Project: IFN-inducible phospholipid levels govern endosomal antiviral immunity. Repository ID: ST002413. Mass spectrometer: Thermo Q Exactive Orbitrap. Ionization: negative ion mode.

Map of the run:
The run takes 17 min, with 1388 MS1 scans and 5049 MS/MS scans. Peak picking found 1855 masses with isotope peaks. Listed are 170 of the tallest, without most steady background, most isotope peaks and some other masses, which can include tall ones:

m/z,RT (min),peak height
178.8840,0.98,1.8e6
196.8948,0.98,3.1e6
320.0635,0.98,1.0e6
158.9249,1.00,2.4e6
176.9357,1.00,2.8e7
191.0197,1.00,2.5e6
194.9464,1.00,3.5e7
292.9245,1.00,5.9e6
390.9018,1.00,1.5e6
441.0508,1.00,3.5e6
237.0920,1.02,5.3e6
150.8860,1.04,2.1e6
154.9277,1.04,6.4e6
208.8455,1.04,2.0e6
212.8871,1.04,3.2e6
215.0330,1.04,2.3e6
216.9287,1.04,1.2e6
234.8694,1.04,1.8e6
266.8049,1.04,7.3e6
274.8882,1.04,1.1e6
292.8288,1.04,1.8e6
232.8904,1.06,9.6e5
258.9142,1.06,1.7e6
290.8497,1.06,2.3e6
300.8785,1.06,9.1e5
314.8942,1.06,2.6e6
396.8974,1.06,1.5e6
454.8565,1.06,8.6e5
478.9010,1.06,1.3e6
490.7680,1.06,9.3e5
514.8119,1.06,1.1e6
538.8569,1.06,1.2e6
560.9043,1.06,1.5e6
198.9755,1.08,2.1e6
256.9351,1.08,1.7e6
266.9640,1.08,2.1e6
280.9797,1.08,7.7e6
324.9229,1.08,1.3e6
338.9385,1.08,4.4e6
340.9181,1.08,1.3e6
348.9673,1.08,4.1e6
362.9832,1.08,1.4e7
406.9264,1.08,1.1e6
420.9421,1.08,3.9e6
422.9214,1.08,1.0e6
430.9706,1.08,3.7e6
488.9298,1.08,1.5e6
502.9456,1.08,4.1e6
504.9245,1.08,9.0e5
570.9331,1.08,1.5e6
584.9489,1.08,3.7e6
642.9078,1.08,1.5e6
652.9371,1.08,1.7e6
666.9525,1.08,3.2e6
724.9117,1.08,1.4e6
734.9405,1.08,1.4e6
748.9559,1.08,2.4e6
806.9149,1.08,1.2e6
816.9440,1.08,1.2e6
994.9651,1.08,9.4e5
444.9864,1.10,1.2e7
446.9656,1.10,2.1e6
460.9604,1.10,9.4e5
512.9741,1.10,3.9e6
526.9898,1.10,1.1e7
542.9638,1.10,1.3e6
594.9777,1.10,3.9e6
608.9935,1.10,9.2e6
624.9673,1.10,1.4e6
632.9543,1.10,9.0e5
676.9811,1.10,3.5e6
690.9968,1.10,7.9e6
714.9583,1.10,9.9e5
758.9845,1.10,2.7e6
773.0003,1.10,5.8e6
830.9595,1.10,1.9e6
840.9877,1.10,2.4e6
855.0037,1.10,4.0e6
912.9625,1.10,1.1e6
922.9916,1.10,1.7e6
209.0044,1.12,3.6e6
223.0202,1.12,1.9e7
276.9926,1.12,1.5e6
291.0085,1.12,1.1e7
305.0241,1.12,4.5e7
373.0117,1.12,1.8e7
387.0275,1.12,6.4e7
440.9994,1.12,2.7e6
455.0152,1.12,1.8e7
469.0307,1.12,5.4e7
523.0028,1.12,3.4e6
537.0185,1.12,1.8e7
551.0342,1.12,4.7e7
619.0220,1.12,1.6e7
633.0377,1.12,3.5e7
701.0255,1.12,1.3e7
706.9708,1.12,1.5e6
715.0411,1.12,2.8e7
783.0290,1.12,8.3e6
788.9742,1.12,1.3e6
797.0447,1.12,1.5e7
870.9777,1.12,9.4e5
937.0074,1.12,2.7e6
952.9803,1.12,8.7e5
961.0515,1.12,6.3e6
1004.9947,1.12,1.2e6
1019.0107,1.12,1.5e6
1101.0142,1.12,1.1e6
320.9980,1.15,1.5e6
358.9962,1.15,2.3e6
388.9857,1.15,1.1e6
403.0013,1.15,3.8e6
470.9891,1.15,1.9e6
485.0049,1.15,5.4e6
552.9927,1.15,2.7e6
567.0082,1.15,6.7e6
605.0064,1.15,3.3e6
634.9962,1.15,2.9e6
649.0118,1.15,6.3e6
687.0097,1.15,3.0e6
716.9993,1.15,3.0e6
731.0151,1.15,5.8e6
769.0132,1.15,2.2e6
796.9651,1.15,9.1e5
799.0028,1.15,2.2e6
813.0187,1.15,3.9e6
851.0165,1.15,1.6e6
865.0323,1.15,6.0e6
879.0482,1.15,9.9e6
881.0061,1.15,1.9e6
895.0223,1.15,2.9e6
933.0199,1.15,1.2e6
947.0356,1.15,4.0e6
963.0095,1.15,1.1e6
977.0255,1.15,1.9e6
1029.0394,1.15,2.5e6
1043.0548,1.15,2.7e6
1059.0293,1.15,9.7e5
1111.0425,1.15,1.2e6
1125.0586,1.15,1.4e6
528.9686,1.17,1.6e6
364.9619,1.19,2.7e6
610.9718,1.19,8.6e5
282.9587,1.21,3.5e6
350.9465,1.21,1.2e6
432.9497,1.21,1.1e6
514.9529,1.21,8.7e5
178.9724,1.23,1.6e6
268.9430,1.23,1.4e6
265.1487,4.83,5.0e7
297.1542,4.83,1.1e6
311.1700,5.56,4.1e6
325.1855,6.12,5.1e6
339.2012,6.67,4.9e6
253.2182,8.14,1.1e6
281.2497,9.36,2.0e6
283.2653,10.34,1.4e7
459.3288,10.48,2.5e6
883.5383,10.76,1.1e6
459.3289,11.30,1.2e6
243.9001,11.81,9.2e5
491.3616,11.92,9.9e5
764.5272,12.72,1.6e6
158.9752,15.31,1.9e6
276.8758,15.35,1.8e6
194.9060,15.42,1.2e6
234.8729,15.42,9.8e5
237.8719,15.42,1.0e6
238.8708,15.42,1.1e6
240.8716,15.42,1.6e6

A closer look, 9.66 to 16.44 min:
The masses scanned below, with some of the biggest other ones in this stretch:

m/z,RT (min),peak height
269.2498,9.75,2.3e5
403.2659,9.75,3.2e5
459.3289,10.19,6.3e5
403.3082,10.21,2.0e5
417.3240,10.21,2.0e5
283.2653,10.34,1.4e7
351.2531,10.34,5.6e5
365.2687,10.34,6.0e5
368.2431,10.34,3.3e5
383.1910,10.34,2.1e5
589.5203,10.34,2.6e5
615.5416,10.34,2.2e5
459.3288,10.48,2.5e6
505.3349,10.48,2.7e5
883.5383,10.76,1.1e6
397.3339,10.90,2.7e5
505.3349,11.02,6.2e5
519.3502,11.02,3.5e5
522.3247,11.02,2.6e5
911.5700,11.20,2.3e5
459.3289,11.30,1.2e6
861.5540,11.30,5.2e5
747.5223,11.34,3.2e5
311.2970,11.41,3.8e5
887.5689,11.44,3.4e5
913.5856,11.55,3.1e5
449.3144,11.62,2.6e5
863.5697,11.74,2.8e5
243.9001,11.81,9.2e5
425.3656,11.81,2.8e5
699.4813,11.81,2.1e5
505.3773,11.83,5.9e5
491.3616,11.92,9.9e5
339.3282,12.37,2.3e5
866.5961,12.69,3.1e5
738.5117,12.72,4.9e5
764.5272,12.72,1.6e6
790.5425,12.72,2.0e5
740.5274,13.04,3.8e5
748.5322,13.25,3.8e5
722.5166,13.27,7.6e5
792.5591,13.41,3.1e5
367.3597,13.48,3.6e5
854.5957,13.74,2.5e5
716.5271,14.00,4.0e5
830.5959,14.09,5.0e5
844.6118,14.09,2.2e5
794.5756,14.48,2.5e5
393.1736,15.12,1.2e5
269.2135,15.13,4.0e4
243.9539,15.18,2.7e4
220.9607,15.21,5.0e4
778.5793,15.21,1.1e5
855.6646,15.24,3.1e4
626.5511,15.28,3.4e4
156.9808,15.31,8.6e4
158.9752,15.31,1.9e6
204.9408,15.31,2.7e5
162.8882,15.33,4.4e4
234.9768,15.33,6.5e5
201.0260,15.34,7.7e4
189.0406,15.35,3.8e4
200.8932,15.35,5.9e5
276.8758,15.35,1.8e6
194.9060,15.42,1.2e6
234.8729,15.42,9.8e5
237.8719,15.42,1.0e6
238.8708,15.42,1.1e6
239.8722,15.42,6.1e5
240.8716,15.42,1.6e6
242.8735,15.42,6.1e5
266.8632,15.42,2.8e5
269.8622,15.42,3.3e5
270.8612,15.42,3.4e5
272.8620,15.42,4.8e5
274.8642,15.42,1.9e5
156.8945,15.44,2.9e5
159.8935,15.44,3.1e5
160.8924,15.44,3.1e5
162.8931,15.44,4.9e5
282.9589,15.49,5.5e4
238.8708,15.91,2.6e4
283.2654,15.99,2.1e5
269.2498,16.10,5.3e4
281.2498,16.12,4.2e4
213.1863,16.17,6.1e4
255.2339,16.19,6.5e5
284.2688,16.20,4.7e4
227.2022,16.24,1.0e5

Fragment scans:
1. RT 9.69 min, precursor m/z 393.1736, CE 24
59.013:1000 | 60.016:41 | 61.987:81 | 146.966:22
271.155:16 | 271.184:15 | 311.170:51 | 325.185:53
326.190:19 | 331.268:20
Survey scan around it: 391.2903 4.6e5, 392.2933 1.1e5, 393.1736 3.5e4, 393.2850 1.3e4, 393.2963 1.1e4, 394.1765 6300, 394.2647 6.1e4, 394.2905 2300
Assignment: Best ion formula, uncertain: C19H30NaO5S-. This ion alone may not settle the call.

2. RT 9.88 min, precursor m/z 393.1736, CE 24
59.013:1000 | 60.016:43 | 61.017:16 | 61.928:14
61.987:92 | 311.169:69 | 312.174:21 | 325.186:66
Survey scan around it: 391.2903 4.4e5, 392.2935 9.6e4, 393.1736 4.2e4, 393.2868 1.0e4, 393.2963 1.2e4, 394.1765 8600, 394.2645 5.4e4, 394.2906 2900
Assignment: Best ion formula, uncertain: C19H30NaO5S-. This ion alone may not settle the call.

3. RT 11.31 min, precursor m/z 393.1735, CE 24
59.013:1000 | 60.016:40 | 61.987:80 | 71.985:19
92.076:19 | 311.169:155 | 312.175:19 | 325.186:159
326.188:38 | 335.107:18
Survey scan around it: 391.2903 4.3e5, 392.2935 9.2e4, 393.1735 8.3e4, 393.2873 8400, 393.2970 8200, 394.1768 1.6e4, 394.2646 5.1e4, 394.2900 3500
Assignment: Best ion formula, uncertain: C19H30NaO5S-. This ion alone may not settle the call.

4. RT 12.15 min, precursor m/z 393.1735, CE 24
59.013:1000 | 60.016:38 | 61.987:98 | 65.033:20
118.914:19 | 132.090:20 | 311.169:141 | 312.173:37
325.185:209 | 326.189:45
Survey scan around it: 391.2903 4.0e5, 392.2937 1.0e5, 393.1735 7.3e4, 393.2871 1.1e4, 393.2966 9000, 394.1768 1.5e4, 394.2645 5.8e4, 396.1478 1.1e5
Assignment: Best ion formula, uncertain: C19H30NaO5S-. This ion alone may not settle the call.

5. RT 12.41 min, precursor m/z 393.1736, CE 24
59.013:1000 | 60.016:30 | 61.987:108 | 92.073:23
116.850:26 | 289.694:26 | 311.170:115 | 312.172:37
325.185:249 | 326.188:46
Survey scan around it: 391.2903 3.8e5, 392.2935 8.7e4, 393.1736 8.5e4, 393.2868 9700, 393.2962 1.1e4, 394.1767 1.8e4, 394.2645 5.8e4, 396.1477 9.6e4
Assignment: Best ion formula, uncertain: C19H30NaO5S-. This ion alone may not settle the call.

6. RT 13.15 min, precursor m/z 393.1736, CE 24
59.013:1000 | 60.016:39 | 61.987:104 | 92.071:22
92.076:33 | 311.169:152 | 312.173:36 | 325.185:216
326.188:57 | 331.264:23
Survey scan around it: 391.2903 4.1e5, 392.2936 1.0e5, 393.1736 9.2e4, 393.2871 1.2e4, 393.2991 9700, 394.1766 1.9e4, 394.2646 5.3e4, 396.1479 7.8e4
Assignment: Best ion formula, uncertain: C19H30NaO5S-. This ion alone may not settle the call.

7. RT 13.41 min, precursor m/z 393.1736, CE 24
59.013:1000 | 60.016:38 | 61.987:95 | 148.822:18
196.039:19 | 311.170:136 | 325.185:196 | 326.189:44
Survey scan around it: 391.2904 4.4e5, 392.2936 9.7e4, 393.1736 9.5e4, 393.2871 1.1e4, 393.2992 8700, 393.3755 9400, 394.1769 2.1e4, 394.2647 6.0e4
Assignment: Best ion formula, uncertain: C19H30NaO5S-. This ion alone may not settle the call.

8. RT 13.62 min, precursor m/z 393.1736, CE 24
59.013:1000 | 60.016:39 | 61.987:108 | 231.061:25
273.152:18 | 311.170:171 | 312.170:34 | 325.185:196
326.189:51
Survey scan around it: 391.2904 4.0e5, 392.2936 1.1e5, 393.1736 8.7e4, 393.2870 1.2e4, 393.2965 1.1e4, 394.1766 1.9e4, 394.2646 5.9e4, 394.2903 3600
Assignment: Best ion formula, uncertain: C19H30NaO5S-. This ion alone may not settle the call.

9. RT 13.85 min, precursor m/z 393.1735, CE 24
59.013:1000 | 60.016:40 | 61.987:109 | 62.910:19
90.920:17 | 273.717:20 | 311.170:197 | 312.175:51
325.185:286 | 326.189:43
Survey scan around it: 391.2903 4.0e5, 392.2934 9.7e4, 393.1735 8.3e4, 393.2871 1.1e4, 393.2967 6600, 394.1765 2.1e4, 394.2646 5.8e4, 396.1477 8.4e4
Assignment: Best ion formula, uncertain: C19H30NaO5S-. This ion alone may not settle the call.

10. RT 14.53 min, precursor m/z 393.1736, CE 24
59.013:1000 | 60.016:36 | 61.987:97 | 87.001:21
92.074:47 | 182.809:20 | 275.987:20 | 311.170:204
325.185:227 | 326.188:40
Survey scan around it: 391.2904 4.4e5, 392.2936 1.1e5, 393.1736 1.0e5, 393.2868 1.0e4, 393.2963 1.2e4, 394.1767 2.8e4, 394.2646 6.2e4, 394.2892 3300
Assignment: Best ion formula, uncertain: C19H30NaO5S-. This ion alone may not settle the call.

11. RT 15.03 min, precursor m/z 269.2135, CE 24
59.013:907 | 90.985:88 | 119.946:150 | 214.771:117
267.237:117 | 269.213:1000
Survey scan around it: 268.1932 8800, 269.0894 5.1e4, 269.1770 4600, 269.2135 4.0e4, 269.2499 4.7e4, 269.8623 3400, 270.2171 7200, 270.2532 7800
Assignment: Best ion formula, uncertain: C16H29O3-. The spectrum may be mixed.

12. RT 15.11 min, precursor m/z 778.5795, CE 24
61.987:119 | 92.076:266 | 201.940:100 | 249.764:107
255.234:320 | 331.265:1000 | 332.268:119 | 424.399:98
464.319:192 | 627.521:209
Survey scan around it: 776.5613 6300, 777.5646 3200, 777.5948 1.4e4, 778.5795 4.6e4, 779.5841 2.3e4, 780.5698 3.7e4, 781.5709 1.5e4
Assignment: Best ion formula, uncertain: C45H81NO7P-. (p = 0.86). Class: Glycerophospholipids.
Annotated peaks: 331.265 C22H35O2- | 255.234 C16H31O2-

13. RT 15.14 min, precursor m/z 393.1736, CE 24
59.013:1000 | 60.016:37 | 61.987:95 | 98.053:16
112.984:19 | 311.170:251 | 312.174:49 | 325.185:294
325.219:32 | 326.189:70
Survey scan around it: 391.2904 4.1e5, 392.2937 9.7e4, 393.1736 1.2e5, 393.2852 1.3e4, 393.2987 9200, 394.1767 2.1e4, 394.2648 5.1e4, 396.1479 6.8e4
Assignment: Best ion formula, uncertain: C19H30NaO5S-. This ion alone may not settle the call.

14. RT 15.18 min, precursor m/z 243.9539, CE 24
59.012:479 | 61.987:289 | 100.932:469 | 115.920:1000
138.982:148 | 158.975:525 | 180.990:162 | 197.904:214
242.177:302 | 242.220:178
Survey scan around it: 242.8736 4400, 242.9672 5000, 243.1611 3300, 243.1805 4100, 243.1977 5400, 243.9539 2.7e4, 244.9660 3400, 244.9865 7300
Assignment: Likely inorganic or metal-containing ion. (p = 0.80)

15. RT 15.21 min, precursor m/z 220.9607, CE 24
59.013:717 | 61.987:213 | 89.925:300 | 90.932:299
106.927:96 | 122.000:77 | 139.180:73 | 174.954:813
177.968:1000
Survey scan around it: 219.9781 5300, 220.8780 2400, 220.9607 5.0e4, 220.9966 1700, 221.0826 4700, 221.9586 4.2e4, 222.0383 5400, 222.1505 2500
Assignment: Likely inorganic or metal-containing ion. (p = 0.80)

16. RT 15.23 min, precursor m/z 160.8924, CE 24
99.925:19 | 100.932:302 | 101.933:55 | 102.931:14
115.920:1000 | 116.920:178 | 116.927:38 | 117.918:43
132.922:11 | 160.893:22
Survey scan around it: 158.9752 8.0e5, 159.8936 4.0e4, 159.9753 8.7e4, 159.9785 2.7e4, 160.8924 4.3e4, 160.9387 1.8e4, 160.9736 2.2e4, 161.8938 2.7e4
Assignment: Likely inorganic or metal-containing ion. (p = 0.80) The spectrum may be mixed.

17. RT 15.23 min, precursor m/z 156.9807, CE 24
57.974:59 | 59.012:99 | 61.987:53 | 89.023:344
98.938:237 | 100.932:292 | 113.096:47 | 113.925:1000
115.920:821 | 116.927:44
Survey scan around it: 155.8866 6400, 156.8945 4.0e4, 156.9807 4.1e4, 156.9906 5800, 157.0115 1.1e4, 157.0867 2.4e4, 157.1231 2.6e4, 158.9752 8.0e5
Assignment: Likely inorganic or metal-containing ion. (p = 0.80) The spectrum may be mixed.

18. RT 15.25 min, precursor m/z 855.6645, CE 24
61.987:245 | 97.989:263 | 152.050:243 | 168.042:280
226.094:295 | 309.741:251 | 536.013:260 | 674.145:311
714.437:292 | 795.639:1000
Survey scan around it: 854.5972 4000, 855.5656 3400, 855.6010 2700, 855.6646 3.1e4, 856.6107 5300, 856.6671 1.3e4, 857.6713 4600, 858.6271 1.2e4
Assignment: sphingomyelin; SM 42:3;O2; C47H91N2O6P; [M+HCOO]-.
Annotated peaks: 795.639 C46H88N2O6P- (C2H4O2 lost) | 168.042 C4H11NO4P- | 152.050 C11H6N- | 97.989 C3NO3-

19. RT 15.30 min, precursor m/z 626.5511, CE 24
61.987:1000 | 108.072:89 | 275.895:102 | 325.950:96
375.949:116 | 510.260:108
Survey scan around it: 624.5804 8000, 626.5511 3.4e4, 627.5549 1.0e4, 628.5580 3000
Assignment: Likely inorganic or metal-containing ion. (p = 0.65)

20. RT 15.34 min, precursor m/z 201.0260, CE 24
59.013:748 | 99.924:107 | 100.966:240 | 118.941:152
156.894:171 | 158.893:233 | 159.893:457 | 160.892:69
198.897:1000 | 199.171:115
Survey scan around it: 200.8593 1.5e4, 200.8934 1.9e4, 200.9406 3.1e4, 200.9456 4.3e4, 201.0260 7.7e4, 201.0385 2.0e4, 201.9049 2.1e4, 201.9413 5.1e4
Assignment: Likely inorganic or metal-containing ion. (p = 0.80) The spectrum may be mixed.

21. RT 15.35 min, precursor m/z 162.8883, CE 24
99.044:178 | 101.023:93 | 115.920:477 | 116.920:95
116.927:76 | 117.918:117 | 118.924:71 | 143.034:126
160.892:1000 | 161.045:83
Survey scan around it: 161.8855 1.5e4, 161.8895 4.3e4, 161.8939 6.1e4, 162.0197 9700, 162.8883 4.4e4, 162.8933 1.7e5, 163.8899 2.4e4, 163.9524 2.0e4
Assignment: Likely inorganic or metal-containing ion. (p = 0.65) The spectrum may be mixed.

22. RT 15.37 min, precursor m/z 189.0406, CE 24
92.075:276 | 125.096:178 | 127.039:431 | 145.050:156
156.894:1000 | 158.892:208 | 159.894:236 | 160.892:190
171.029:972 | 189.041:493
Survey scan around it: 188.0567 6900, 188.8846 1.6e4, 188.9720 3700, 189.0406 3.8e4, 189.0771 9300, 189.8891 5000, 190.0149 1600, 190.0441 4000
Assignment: Likely inorganic or metal-containing ion. (p = 0.80)

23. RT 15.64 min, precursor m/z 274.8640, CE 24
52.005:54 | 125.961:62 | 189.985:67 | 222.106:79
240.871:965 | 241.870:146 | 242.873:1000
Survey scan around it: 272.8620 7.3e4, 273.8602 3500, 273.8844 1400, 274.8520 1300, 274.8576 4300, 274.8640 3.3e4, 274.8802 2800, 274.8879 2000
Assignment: Likely inorganic or metal-containing ion. (p = 0.80)

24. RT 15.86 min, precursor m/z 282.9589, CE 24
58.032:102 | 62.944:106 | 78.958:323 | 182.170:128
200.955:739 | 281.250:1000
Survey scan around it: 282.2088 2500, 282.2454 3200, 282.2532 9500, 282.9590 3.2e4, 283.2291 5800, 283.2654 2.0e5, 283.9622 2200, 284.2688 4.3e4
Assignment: Likely inorganic or metal-containing ion. This scan alone may not settle the call. (p = 0.78) The spectrum may be mixed.

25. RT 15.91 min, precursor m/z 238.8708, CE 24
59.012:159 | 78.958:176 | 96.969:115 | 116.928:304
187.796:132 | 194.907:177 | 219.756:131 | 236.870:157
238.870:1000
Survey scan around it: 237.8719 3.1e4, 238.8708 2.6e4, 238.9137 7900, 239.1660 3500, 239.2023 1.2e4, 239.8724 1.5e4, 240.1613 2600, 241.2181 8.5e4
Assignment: Likely inorganic or metal-containing ion. (p = 0.80) The spectrum may be mixed.

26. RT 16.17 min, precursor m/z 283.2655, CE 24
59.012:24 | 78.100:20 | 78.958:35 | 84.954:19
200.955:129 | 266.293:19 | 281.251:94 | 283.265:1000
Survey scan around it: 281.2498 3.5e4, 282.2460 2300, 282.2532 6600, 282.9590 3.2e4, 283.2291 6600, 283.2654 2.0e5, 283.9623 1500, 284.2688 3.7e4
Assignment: The ion is C18H35O2-. This scan alone may not settle the call.

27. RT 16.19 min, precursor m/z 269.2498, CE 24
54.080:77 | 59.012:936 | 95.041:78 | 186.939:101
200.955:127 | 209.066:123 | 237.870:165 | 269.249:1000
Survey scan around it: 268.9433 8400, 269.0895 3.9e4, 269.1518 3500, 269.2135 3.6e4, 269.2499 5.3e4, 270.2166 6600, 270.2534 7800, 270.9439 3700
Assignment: Best ion formula, uncertain: C17H33O2-. The spectrum may be mixed.

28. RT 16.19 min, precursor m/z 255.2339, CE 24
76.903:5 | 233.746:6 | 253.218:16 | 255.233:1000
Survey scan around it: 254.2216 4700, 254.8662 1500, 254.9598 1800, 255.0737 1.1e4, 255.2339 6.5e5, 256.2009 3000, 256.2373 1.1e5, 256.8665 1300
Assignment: Best ion formula, uncertain: C16H31O2-.

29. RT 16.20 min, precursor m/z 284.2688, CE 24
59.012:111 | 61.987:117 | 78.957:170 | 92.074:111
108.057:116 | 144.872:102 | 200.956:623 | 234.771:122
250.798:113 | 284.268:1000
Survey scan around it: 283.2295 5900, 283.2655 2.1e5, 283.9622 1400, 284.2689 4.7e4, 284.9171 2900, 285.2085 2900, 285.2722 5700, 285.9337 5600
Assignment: The ion is C18H35O2-. What was isolated is the M+1 isotope of that ion.

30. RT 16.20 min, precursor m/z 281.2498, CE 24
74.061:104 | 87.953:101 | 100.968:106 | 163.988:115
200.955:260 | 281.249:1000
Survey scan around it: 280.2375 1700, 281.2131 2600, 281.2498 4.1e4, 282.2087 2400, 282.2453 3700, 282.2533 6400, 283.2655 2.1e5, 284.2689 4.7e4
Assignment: Best ion formula, uncertain: C18H33O2-.

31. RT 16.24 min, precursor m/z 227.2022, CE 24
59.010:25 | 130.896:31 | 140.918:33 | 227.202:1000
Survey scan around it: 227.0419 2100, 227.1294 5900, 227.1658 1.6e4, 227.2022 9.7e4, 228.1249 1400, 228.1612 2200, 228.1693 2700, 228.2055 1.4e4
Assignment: Best ion formula, uncertain: C14H27O2-. This scan alone may not settle the call.

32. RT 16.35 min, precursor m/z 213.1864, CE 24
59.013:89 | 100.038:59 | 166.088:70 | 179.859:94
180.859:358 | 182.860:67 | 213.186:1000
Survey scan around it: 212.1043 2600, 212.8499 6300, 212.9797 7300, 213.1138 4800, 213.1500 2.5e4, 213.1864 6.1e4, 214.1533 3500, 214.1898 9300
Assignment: Best ion formula, uncertain: C13H25O2-. This scan alone may not settle the call.

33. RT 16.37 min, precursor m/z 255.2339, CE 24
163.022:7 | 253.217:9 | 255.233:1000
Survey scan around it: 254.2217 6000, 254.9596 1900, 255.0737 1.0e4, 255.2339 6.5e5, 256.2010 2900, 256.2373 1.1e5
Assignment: Best ion formula, uncertain: C16H31O2-. This scan alone may not settle the call.

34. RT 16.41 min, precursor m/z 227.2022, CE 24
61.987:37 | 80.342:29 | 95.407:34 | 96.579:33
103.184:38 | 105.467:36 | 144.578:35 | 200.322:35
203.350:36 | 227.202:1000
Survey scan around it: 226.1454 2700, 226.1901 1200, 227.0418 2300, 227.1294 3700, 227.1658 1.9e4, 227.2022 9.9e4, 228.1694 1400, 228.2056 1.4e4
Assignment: Best ion formula, uncertain: C14H27O2-. This scan alone may not settle the call.

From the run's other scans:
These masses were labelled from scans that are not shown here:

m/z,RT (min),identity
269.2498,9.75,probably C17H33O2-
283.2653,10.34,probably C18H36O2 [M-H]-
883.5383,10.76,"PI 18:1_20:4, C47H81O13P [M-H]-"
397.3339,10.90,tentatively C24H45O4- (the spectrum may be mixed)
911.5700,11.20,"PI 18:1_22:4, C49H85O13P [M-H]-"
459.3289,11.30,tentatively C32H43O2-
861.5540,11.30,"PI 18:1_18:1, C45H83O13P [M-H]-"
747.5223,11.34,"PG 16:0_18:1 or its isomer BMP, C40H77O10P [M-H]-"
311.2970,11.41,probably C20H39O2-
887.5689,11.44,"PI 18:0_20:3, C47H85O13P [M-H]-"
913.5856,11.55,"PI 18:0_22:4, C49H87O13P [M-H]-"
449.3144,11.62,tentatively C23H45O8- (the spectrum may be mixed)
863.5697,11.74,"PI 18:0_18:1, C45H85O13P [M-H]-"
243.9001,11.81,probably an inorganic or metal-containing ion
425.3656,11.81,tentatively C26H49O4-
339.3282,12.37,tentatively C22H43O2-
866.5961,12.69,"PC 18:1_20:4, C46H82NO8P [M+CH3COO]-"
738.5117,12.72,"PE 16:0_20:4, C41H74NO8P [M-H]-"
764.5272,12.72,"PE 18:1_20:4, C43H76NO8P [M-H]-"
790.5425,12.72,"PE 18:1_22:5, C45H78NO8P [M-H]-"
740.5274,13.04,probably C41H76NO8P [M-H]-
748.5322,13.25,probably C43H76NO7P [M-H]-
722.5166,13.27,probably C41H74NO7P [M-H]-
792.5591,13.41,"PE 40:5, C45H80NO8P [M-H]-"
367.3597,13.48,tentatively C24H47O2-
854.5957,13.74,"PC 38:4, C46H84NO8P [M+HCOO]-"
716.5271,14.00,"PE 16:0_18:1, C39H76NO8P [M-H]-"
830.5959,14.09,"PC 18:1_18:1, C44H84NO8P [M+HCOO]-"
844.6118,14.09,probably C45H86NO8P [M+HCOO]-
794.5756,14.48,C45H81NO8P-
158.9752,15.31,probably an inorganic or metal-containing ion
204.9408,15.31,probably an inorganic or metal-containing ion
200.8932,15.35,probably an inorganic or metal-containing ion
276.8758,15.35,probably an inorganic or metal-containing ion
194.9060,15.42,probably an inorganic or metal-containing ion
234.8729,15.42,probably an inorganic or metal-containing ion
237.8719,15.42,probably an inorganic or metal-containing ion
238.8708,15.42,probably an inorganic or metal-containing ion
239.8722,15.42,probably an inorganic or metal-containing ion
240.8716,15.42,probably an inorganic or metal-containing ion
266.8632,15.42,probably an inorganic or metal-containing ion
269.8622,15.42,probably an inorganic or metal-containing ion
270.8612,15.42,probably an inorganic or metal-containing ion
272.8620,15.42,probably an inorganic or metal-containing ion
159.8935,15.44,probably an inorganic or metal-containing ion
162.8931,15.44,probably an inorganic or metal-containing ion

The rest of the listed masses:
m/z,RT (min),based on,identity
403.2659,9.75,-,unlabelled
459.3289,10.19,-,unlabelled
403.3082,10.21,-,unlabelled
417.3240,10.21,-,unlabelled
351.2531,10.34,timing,probably [M-H+HCOONa]- of the molecule that gives 283.2653 (C18H36O2)
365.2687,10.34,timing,probably [M-H+CH3COONa]- of the molecule that gives 283.2653 (C18H36O2)
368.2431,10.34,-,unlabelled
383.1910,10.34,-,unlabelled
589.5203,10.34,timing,probably [2M+Na-2H]- of the molecule that gives 283.2653 (C18H36O2)
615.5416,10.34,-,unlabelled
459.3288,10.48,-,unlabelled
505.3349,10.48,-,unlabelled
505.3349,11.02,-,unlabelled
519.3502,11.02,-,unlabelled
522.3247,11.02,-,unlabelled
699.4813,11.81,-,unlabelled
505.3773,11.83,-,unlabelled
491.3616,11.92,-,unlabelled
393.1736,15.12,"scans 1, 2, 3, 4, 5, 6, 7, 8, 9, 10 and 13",tentatively C19H30NaO5S-
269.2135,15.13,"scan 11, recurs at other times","tentatively C16H29O3- (the spectrum may be mixed) (perhaps background, or a peak's tail)"
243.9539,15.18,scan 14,probably an inorganic or metal-containing ion
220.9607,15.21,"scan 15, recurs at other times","probably an inorganic or metal-containing ion (perhaps background, or a peak's tail)"
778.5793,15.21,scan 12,tentatively C45H81NO7P-
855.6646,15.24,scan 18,"SM 42:3;O2, C47H91N2O6P [M+HCOO]-"
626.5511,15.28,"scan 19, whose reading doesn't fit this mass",unlabelled
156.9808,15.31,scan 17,probably an inorganic or metal-containing ion
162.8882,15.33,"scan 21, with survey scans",probably an isotope peak of 160.8924
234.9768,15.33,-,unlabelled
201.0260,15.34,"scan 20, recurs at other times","probably an inorganic or metal-containing ion (perhaps background, or a peak's tail)"
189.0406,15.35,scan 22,probably an inorganic or metal-containing ion
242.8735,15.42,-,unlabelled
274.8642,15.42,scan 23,probably an inorganic or metal-containing ion
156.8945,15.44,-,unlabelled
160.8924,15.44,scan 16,probably an inorganic or metal-containing ion
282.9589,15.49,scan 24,probably an inorganic or metal-containing ion
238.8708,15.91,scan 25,probably an inorganic or metal-containing ion
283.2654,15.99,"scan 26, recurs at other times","probably C18H35O2- (perhaps background, or a peak's tail)"
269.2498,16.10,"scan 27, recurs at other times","tentatively C17H33O2- (the spectrum may be mixed) (perhaps background, or a peak's tail)"
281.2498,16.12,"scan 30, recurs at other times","tentatively C18H33O2- (perhaps background, or a peak's tail)"
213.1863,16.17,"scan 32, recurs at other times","tentatively C13H25O2- (perhaps background, or a peak's tail)"
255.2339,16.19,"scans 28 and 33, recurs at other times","tentatively C16H31O2- (perhaps background, or a peak's tail)"
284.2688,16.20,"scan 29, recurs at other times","perhaps an isotope peak of C18H35O2- (perhaps background, or a peak's tail)"
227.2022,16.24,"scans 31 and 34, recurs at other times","tentatively C14H27O2- (perhaps background, or a peak's tail)"

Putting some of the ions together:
- At 10.34 min, 4 masses probably come from one molecule, C18H36O2: 283.2653 [M-H]-, 351.2531 [M-H+HCOONa]-, 365.2687 [M-H+CH3COONa]- and 589.5203 [2M+Na-2H]-.